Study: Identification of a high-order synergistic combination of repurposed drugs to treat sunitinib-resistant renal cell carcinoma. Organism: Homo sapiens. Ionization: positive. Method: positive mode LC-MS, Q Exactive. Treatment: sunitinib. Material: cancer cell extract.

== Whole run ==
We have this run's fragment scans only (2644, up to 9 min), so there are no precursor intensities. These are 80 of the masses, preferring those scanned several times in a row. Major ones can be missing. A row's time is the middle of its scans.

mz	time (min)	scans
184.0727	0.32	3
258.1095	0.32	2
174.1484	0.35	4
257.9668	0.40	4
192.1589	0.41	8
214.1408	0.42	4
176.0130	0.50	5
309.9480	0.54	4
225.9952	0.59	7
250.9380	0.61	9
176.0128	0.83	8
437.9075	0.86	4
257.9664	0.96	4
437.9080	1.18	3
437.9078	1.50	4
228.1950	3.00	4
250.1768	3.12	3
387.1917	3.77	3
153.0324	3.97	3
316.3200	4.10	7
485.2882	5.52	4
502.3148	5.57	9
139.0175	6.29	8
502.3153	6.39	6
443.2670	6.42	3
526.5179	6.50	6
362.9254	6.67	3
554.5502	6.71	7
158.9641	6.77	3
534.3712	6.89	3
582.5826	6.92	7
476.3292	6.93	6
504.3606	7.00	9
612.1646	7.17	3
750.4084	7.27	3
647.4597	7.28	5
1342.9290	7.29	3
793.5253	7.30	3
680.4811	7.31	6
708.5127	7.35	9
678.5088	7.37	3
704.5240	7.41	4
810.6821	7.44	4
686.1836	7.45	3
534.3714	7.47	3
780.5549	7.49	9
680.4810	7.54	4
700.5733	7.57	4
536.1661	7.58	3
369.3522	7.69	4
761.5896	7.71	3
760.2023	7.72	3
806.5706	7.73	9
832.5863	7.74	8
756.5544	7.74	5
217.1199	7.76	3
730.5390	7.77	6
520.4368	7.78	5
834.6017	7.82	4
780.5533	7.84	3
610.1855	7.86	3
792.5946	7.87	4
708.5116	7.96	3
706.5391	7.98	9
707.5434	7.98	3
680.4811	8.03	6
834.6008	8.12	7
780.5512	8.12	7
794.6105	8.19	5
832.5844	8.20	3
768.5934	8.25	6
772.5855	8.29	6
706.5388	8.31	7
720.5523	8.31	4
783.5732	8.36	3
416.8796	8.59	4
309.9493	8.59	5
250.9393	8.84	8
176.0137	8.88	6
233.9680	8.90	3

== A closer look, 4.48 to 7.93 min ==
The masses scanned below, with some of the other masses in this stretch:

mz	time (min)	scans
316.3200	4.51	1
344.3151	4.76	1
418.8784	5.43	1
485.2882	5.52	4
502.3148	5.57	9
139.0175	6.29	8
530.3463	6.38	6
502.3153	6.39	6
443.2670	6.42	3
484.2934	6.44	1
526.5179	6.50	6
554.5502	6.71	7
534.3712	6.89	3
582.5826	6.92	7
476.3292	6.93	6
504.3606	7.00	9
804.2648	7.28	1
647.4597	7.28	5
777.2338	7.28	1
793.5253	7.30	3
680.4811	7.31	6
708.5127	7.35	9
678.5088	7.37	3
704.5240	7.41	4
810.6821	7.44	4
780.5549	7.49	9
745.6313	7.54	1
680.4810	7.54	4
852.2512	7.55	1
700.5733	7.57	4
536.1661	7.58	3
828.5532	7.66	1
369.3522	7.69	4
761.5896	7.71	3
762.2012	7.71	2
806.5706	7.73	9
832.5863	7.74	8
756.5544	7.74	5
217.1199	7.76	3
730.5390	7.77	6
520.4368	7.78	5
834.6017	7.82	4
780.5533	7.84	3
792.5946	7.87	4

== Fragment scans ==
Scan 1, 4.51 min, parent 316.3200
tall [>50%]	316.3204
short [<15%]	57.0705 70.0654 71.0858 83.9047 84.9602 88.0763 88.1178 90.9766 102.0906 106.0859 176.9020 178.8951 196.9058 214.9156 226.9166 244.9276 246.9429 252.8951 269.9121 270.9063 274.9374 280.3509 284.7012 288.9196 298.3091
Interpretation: Composition C19H42NO2+; not identified further.

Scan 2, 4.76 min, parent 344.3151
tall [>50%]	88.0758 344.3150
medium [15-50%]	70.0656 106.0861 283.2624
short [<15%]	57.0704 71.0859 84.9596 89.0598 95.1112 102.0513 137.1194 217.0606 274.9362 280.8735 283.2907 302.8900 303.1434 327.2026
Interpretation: [M+H]+ of C20H41NO3; a weak lead is N,N-bis(2-hydroxyethyl)hexadecanamide, CCCCCCCCCCCCCCCC(=O)N(CCO)CCO or something close to it.
Peaks: 57.0704 = C4H9+; 70.0656 = C4H8N+; 71.0859 = C5H11+; 88.0758 = C4H10NO+; 106.0861 = C4H12NO2+; 283.2624 = C18H35O2+ (loss of C2H7NO); 344.3150 = precursor

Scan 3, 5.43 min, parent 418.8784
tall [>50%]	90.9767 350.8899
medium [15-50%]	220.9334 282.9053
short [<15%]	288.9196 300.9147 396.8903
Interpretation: Reads as inorganic or metal-containing ion.

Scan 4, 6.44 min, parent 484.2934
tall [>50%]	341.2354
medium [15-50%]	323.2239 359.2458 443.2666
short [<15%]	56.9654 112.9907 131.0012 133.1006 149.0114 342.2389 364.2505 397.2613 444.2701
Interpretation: Ranked ion formulas (unconfirmed): C25H42NO8+ 0.11. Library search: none.

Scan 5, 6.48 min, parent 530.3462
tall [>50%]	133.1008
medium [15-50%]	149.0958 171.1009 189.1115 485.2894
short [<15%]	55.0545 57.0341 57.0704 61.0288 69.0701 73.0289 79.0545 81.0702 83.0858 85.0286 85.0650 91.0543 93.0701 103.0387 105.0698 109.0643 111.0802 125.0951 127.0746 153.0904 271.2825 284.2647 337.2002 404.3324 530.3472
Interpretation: Likely formula C31H44O6 ([M+NH4]+, ion C31H48NO6+). Class: Benzene and substituted derivatives.
Peaks: 57.0704 = C4H9+; 69.0701 = C5H9+; 79.0545 = C6H7+; 81.0702 = C6H9+; 85.0286 = C4H5O2+; 85.0650 = C5H9O+; 91.0543 = C7H7+; 105.0698 = C8H9+; 111.0802 = C7H11O+; 127.0746 = C7H11O2+; 133.1008 = C10H13+; 149.0958 = C10H13O+; 153.0904 = C9H13O2+; 171.1009 = C9H15O3+; 189.1115 = C9H17O4+; 337.2002 = C19H29O5+; 485.2894 = C29H41O6+ (loss of C2H7N); 530.3472 = precursor

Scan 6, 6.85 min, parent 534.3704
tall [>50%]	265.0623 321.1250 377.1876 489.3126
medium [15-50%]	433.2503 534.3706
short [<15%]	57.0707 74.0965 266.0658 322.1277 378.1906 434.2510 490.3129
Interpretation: Losses from the precursor: C2H7N to 489.3126. Small ions: 57.0707 C4H9+. No confident formula. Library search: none.

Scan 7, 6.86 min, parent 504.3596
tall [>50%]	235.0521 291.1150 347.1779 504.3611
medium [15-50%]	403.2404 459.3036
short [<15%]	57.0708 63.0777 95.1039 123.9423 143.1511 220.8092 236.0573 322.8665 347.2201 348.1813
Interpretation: Losses from the precursor: C2H7N to 459.3036. Small ions: 57.0708 C4H9+. Ranked ion formulas (unconfirmed): C32H46N3O2+ 0.14. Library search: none.

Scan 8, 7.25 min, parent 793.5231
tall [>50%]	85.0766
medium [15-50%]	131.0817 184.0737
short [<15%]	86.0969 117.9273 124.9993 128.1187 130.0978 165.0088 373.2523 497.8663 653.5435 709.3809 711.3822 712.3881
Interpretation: Small ions: 86.0969 C5H12N+, 85.0766 C4H9N2+. No confident formula. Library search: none.

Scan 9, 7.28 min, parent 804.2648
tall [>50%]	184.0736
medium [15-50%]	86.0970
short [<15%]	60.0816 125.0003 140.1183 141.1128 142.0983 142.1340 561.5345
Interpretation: Small ions: 86.0970 C5H12N+, 60.0816 C3H10N+. No confident formula. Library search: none.

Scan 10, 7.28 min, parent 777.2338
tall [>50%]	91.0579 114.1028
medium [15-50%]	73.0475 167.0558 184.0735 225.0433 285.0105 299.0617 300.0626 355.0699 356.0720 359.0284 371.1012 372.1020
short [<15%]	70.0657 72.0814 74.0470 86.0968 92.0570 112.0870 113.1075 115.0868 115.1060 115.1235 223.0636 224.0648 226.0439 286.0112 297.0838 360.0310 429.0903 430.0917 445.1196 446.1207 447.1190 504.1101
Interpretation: Reads as siloxane background ion.

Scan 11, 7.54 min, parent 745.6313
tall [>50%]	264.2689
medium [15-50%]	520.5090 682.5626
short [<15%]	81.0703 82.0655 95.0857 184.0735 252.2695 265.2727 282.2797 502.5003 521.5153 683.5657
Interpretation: Ranked ion formulas (unconfirmed): C42H85N2O8+ 0.14. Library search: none.

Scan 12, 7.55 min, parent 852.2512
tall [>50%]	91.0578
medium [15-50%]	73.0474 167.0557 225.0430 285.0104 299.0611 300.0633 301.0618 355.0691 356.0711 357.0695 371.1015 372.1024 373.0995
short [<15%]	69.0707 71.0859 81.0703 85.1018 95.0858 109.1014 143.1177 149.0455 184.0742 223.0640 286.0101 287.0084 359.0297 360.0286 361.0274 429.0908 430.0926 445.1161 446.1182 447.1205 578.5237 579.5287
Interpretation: Reads as siloxane background ion.

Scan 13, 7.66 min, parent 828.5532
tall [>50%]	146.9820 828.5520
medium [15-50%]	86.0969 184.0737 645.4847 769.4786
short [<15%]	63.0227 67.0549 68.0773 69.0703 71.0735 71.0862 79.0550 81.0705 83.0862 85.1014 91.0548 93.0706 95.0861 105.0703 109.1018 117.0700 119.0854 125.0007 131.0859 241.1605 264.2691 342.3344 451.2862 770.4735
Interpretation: Likely formula C46H80NO8P ([M+Na]+, ion C46H80NNaO8P+). Class: Glycerophospholipids.
Peaks: 67.0549 = C5H7+; 69.0703 = C5H9+; 71.0862 = C5H11+; 79.0550 = C6H7+; 81.0705 = C6H9+; 83.0862 = C6H11+; 85.1014 = C6H13+; 86.0969 = C5H12N+; 91.0548 = C7H7+; 93.0706 = C7H9+; 95.0861 = C7H11+; 105.0703 = C8H9+; 109.1018 = C8H13+; 117.0700 = C9H9+; 119.0854 = C9H11+; 131.0859 = C10H11+; 146.9820 = C2H5NaO4P+; 241.1605 = C17H21O+; 342.3344 = C21H44NO2+; 769.4786 = C43H71NaO8P+ (loss of C3H9N); 770.4735 = C42H70NNaO8P+ (loss of C4H10); 828.5520 = precursor

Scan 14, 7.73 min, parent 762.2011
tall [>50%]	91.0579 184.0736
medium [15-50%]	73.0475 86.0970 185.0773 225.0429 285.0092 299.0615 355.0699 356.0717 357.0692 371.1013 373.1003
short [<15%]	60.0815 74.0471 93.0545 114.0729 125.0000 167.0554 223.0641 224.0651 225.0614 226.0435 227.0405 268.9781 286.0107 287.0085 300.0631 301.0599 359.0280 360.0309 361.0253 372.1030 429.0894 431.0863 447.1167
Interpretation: Small ions: 86.0970 C5H12N+, 60.0815 C3H10N+. No confident formula. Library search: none.

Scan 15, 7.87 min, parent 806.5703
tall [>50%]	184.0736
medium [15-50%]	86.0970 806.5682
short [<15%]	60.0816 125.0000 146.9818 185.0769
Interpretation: This mass peaks at the same time as that of scan 13, and together they fit one molecule, C46H80NO8P, as [M+Na]+ there and [M+H]+ here. [M+H]+ of PC 38:6, C46H80NO8P.
Peaks: 60.0816 = C3H10N+; 86.0970 = C5H12N+; 125.0000 = C2H6O4P+; 184.0736 = C5H15NO4P+; 806.5682 = precursor

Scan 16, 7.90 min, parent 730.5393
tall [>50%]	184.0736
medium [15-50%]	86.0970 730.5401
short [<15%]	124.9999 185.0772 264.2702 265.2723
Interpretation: phosphatidylcholine; PC 32:2; C40H76NO8P; [M+H]+. Only the total of carbons and double bonds is known.
Peaks: 86.0970 = C5H12N+; 124.9999 = C2H6O4P+; 184.0736 = C5H15NO4P+; 264.2702 = C18H34N+; 730.5401 = precursor

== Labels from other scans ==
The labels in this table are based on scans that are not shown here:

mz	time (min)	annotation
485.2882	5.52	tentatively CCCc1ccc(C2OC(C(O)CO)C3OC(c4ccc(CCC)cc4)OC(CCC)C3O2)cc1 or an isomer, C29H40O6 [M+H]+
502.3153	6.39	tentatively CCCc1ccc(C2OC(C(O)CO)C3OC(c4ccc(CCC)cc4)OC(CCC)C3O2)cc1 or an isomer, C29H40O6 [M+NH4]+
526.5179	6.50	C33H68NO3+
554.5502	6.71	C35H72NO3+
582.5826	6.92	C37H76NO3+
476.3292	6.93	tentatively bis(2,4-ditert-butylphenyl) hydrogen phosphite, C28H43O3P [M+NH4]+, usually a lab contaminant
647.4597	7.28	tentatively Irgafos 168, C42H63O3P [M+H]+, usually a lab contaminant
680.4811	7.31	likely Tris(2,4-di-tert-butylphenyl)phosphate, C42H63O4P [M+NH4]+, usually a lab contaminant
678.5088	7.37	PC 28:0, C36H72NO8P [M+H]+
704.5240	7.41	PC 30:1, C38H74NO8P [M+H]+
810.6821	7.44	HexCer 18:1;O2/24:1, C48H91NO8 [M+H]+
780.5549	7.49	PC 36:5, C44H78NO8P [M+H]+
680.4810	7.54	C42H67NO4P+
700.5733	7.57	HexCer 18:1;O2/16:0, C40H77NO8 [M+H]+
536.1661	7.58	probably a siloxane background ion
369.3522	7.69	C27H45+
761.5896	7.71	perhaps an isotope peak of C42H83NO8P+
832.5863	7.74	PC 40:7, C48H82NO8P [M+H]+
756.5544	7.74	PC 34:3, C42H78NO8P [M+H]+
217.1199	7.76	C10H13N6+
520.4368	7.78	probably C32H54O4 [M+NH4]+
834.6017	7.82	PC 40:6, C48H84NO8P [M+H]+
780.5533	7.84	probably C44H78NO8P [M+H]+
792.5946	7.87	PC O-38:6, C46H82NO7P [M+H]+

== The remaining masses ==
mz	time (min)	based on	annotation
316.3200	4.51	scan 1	probably C19H42NO2+
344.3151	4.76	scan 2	tentatively N,N-bis(2-hydroxyethyl)hexadecanamide or an isomer, C20H41NO3 [M+H]+, usually a lab contaminant
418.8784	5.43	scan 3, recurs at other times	probably an inorganic or metal-containing ion (perhaps background, or a peak's tail)
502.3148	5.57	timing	probably [M+NH4]+ of the molecule that gives 485.2882 (C29H40O6)
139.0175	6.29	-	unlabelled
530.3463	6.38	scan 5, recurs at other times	probably C31H44O6 [M+NH4]+ (perhaps background, or a peak's tail)
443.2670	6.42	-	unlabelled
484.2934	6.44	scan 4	unlabelled
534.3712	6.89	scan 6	unlabelled
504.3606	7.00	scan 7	unlabelled
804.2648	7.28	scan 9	unlabelled
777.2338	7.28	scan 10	probably a siloxane background ion
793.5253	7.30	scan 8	unlabelled
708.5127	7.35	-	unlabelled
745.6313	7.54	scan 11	unlabelled
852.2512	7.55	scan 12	probably a siloxane background ion
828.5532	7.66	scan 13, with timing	probably [M+Na]+ of the molecule that gives 806.5706 (PC 38:6)
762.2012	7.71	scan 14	unlabelled
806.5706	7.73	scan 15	PC 38:6, C46H80NO8P [M+H]+
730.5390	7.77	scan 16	PC 32:2, C40H76NO8P [M+H]+

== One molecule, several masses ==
- At 5.52 min, 2 masses probably come from one molecule, tentatively CCCc1ccc(C2OC(C(O)CO)C3OC(c4ccc(CCC)cc4)OC(CCC)C3O2)cc1 or an isomer (C29H40O6): 485.2882 [M+H]+ and 502.3148 [M+NH4]+.
- At 7.73 min, 2 masses probably come from one molecule, PC 38:6 (C46H80NO8P): 806.5706 [M+H]+ and 828.5532 [M+Na]+.